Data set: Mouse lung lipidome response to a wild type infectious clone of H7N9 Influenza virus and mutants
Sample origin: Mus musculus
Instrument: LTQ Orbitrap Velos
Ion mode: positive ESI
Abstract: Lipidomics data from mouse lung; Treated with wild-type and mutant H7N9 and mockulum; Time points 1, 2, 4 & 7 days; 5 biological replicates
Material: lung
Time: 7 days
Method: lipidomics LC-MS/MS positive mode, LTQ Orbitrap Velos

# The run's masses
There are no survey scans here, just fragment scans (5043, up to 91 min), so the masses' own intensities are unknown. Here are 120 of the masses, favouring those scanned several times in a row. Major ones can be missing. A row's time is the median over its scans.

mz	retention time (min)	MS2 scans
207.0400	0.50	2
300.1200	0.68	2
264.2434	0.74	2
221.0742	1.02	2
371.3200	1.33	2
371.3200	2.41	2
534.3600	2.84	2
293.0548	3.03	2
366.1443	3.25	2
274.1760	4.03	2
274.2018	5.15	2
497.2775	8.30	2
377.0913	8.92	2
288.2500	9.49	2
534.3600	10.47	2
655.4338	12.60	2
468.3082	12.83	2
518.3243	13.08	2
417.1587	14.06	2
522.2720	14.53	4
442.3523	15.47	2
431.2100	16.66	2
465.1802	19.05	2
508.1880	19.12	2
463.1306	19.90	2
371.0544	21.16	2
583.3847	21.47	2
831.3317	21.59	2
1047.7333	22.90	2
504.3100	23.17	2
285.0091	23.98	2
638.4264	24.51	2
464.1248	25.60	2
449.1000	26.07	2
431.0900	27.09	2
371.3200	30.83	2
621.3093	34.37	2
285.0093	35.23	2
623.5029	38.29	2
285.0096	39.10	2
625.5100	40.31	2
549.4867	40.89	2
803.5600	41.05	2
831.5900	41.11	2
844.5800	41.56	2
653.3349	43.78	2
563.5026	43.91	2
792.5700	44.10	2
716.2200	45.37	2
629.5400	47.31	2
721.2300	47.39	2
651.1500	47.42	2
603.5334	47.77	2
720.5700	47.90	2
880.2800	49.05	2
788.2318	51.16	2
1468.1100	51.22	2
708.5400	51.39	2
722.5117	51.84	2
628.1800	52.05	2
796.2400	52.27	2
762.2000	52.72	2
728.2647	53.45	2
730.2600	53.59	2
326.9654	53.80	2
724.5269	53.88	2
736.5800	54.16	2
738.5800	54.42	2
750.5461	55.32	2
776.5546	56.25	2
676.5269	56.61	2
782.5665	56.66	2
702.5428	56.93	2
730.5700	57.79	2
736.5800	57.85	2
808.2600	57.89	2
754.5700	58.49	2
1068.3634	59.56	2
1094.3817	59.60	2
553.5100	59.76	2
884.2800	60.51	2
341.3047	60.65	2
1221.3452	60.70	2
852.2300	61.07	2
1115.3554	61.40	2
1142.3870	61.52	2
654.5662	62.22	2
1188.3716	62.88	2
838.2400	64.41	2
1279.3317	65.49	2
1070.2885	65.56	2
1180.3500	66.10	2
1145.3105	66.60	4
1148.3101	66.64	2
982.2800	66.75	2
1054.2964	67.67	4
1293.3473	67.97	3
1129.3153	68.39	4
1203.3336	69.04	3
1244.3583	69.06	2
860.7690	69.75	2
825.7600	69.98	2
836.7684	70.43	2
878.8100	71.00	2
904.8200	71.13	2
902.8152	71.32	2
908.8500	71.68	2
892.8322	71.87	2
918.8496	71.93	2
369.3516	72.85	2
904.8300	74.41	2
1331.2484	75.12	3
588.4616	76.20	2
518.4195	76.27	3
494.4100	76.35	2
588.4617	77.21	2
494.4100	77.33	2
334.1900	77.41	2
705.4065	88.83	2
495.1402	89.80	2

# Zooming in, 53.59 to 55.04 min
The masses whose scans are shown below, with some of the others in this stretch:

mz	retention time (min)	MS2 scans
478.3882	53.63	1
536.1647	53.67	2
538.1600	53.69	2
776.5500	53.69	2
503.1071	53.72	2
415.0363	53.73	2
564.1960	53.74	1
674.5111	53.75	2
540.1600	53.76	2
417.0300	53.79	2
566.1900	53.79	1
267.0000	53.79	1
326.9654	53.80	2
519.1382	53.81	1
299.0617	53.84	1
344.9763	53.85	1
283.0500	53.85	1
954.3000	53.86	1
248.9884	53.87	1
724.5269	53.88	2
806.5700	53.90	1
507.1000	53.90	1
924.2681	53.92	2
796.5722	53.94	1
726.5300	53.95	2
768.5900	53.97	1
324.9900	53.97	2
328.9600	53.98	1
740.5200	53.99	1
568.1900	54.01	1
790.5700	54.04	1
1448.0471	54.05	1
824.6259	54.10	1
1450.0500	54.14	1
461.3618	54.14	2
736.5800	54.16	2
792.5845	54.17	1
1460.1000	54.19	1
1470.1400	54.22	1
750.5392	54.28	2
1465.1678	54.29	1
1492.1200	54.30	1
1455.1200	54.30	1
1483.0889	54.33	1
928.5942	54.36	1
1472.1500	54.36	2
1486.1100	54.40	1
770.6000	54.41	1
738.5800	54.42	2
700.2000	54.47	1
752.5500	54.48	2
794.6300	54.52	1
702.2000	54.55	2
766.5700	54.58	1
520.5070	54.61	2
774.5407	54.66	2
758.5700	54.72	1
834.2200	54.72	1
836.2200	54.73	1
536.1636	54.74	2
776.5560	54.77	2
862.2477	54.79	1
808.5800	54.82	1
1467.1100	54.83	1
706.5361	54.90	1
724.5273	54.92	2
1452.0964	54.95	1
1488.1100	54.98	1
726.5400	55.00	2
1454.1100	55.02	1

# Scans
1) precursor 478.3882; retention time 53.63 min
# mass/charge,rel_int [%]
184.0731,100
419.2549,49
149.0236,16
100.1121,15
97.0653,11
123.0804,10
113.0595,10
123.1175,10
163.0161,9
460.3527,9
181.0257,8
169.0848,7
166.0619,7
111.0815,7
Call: Low-mass fragments fit 123.1175 C9H15+, 123.0804 C8H11O+, 100.1121 C6H14N+, 97.0653 C6H9O+.

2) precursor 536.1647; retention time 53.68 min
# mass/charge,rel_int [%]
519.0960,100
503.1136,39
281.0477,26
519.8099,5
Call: Reads as siloxane background ion. This scan alone may not settle the call. Confidence 0.93.

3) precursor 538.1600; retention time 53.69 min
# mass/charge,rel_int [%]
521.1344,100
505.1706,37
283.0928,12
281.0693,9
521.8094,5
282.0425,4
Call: Neutral losses: NH3 to 521.1344. Formula candidates: C26H30NNaO8P+, score 0.19; C21H34NO11P2+, score 0.15.

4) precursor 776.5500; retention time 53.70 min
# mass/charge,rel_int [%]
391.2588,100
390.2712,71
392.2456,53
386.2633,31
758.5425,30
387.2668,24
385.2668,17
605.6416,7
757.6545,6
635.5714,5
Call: Ion formula C45H77NO7P+; adduct and structure open. What was isolated is the M+2 isotope of that ion.

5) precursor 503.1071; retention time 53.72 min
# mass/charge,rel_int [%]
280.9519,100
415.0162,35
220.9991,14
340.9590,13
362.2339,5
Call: Reads as siloxane background ion. This scan alone may not settle the call. Confidence 0.93.

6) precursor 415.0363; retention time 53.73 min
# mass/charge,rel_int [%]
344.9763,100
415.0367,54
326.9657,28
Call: Reads as inorganic or metal-containing ion. Confidence 0.80.

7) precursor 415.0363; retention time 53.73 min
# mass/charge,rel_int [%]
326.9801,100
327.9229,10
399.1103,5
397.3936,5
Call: Reads as inorganic or metal-containing ion. This scan alone may not settle the call. Confidence 0.78.

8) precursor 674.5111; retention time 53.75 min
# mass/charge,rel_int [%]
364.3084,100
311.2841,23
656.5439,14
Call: Likely the lipid PE 32:0 (C37H74NO8P, [M+H-H2O]+). Confidence 0.75.

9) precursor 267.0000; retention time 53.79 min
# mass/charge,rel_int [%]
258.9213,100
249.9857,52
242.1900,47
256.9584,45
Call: Reads as inorganic or metal-containing ion. Confidence 0.65.

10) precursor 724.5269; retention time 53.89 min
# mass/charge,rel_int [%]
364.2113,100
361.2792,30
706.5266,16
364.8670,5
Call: Ion formula C41H75NO7P+; adduct and structure open. This scan alone may not settle the call.

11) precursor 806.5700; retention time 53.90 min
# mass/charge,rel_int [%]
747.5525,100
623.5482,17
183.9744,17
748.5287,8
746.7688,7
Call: Tentative composition C46H81NO8P+. This scan alone may not settle the call.

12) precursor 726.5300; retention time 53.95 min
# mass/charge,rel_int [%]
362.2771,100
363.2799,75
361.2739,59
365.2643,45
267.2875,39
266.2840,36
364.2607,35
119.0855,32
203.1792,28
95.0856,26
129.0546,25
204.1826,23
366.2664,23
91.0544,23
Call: Tentative composition C41H75NO7P+. What was isolated is the M+2 isotope of that ion. Confidence 0.52.

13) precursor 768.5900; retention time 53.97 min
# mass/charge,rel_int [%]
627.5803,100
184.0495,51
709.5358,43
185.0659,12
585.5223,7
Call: Tentative composition C44H83NO7P+. This scan alone may not settle the call.

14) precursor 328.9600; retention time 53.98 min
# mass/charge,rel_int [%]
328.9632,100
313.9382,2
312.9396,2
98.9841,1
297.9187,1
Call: Reads as inorganic or metal-containing ion. Confidence 0.80.

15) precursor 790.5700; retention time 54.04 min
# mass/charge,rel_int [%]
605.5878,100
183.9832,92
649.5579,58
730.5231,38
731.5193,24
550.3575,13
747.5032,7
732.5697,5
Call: Tentative composition C44H82NNaO7P+.
Annotated peaks:
m/z 605.5878 C40H77O3+
m/z 649.5579 C40H76NO3P+•
m/z 731.5193 C41H75NNaO6P+•

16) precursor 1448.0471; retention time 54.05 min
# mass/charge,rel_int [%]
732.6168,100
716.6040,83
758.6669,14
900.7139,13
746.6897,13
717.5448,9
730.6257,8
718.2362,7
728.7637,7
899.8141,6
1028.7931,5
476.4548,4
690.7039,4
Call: Ion formula C82H149N2O14P2+; adduct and structure open. This ion alone may not settle the call. Some main peaks are unassigned, so the spectrum may be mixed.

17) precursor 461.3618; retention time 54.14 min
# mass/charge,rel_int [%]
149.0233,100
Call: Tentative composition C29H49O4+. Confidence 0.67.
Ranked candidates for C29H48O4 [M+H]+:
16% 1-O-decyl 2-O-undecyl benzene-1,2-dicarboxylate, CCCCCCCCCCCOC(=O)c1ccccc1C(=O)OCCCCCCCCCC
6% 1-O-decyl 2-O-(9-methyldecyl) benzene-1,2-dicarboxylate, CCCCCCCCCCOC(=O)c1ccccc1C(=O)OCCCCCCCCC(C)C
5% 1-O-hexadecyl 2-O-(3-methylbutyl) benzene-1,2-dicarboxylate, CCCCCCCCCCCCCCCCOC(=O)c1ccccc1C(=O)OCCC(C)C
4% 2-O-hexan-3-yl 1-O-pentadecyl benzene-1,2-dicarboxylate, CCCCCCCCCCCCCCCOC(=O)c1ccccc1C(=O)OC(CC)CCC
4% 2-O-(8-methylnonyl) 1-O-undecyl benzene-1,2-dicarboxylate, CCCCCCCCCCCOC(=O)c1ccccc1C(=O)OCCCCCCCC(C)C
65% not listed
Annotated peaks:
m/z 149.0233 C8H5O3+

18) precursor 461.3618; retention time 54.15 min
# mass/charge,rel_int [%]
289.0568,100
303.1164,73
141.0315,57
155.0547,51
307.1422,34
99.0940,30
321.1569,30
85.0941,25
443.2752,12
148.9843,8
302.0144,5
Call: Ion formula C29H49O4+; adduct and structure open. This scan alone may not settle the call. Some main peaks are unassigned, so the spectrum may be mixed.

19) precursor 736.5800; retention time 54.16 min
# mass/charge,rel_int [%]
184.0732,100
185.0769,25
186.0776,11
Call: A weak lead: PC O-32:0;O, C40H82NO8P, [M+H]+. Confidence 0.83.
Annotated peaks:
m/z 184.0732 C5H15NO4P+

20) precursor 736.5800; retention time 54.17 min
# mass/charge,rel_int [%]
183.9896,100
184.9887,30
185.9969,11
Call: Tentative composition C40H83NO8P+. This scan alone may not settle the call. Some main peaks are unassigned, so the spectrum may be mixed.

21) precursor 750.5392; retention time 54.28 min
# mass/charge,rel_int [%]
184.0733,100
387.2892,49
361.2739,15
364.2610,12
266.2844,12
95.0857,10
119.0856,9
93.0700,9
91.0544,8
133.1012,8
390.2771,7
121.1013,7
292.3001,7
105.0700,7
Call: Ion formula C43H77NO7P+; adduct and structure open. Confidence 1.00. Class: Glycerophospholipids.
Annotated peaks:
m/z 91.0544 C7H7+
m/z 93.0700 C7H9+
m/z 95.0857 C7H11+
m/z 105.0700 C8H9+
m/z 119.0856 C9H11+
m/z 121.1013 C9H13+
m/z 133.1012 C10H13+
m/z 184.0733 C5H15NO4P+
m/z 266.2844 C18H36N+
m/z 292.3001 C20H38N+
m/z 361.2739 C23H37O3+
m/z 364.2610 C18H39NO4P+
m/z 387.2892 C25H39O3+
m/z 390.2771 C20H41NO4P+

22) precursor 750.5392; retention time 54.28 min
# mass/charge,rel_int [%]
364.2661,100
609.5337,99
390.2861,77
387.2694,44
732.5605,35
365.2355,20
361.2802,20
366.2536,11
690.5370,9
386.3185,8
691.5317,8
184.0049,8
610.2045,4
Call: Ion formula C43H77NO7P+; adduct and structure open. This scan alone may not settle the call.

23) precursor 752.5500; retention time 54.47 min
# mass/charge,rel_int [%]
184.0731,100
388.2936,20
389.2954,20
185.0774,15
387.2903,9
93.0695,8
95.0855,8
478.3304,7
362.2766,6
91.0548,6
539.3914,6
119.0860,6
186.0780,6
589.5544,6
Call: Low-mass fragments fit 119.0860 C9H11+, 95.0855 C7H11+, 93.0695 C7H9+, 91.0548 C7H7+.

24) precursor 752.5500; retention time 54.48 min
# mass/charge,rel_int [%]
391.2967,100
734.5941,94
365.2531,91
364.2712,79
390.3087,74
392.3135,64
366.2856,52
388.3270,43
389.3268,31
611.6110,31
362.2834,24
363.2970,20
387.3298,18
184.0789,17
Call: Tentative composition C43H77NO7P+. What was isolated is the M+2 isotope of that ion.

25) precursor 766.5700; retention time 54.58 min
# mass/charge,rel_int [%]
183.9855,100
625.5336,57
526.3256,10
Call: Tentative composition C44H81NO7P+. This scan alone may not settle the call. Some main peaks are unassigned, so the spectrum may be mixed.

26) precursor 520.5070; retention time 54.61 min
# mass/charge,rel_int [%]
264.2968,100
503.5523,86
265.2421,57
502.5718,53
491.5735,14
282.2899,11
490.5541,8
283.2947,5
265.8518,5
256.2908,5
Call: Ion formula C34H66NO2+; adduct and structure open. This scan alone may not settle the call. Some main peaks are unassigned, so the spectrum may be mixed.

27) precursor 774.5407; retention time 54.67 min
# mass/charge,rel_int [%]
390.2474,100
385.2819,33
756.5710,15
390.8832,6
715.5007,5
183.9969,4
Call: Tentative composition C45H77NO7P+. Confidence 0.82.

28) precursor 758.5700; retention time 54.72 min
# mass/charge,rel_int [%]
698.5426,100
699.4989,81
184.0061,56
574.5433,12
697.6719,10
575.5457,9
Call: Ion formula C42H81NO8P+; adduct and structure open. This scan alone may not settle the call.

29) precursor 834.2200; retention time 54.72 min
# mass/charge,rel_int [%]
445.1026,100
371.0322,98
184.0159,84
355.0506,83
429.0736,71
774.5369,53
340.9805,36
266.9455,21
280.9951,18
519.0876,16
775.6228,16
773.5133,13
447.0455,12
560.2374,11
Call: Reads as siloxane background ion. This scan alone may not settle the call. Confidence 0.93.

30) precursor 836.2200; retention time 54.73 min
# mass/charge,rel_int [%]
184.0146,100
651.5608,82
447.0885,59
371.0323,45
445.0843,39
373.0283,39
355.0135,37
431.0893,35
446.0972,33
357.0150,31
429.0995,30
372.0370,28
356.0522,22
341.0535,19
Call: Reads as siloxane background ion. This scan alone may not settle the call. Confidence 0.91.

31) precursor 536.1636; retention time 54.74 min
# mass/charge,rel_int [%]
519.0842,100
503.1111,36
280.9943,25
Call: Reads as siloxane background ion. This scan alone may not settle the call. Confidence 0.93.

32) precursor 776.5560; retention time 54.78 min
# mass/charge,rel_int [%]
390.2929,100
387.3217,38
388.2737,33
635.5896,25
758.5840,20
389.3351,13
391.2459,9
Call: A weak lead: PE 40:5, C45H80NO8P, [M+H-H2O]+. This scan alone may not settle the call. Confidence 0.66.

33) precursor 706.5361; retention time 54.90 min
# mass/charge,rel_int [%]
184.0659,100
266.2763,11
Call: Tentative composition C38H77NO8P+. This scan alone may not settle the call.

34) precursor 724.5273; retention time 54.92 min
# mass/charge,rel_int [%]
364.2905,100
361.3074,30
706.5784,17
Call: Likely the lipid PE 36:3 (C41H76NO8P, [M+H-H2O]+). This scan alone may not settle the call. Confidence 0.73.

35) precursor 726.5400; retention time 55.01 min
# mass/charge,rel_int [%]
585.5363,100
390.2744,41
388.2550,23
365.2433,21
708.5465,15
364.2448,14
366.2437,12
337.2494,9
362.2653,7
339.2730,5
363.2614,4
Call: Ion formula C41H77NO7P+; adduct and structure open. This scan alone may not settle the call.

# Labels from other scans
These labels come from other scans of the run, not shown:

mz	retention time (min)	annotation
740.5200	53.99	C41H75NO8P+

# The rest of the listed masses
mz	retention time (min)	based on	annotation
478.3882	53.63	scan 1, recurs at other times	no label (perhaps background, or a peak's tail)
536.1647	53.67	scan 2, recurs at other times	probably a siloxane background ion (perhaps background, or a peak's tail)
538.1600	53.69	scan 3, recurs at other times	no label (perhaps background, or a peak's tail)
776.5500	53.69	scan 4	perhaps an isotope peak of C45H77NO7P+
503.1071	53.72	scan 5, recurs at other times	probably a siloxane background ion (perhaps background, or a peak's tail)
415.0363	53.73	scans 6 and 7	probably an inorganic or metal-containing ion
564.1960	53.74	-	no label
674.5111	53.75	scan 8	likely PE 32:0, C37H74NO8P [M+H-H2O]+
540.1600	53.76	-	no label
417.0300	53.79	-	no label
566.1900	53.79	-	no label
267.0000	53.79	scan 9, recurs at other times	probably an inorganic or metal-containing ion (perhaps background, or a peak's tail)
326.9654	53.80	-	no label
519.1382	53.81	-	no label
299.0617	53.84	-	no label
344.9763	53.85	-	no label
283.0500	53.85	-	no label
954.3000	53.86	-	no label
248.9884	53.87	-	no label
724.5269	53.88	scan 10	probably C41H75NO7P+
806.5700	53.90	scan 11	tentatively C46H81NO8P+
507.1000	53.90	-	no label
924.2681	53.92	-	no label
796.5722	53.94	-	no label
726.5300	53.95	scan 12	perhaps an isotope peak of C41H75NO7P+
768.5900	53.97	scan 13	tentatively C44H83NO7P+
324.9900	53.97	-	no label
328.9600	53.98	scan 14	probably an inorganic or metal-containing ion
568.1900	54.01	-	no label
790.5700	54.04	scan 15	tentatively C44H82NNaO7P+
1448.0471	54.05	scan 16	probably C82H149N2O14P2+ (the spectrum may be mixed)
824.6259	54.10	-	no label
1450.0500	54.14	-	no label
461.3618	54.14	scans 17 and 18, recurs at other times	tentatively C29H49O4+ (perhaps background, or a peak's tail)
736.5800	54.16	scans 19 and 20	tentatively PC O-32:0;O, C40H82NO8P [M+H]+
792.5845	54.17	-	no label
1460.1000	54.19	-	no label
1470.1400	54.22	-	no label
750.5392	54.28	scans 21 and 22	C43H77NO7P+
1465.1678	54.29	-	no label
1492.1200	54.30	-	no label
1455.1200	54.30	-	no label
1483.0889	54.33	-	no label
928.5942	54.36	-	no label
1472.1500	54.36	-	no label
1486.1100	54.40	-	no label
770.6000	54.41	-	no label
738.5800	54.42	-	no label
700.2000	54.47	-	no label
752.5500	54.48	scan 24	perhaps an isotope peak of C43H77NO7P+
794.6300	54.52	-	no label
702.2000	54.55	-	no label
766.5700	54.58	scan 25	tentatively C44H81NO7P+ (the spectrum may be mixed)
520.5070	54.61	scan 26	probably C34H66NO2+ (the spectrum may be mixed)
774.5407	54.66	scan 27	tentatively C45H77NO7P+
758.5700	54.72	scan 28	probably C42H81NO8P+
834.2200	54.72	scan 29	probably a siloxane background ion
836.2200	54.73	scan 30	probably a siloxane background ion
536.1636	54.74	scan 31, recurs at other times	probably a siloxane background ion (perhaps background, or a peak's tail)
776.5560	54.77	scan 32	tentatively PE 40:5, C45H80NO8P [M+H-H2O]+
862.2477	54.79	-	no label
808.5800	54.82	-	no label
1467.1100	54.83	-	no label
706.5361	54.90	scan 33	tentatively C38H77NO8P+
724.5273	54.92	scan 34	likely PE 36:3, C41H76NO8P [M+H-H2O]+
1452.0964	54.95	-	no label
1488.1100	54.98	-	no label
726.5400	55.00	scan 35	probably C41H77NO7P+
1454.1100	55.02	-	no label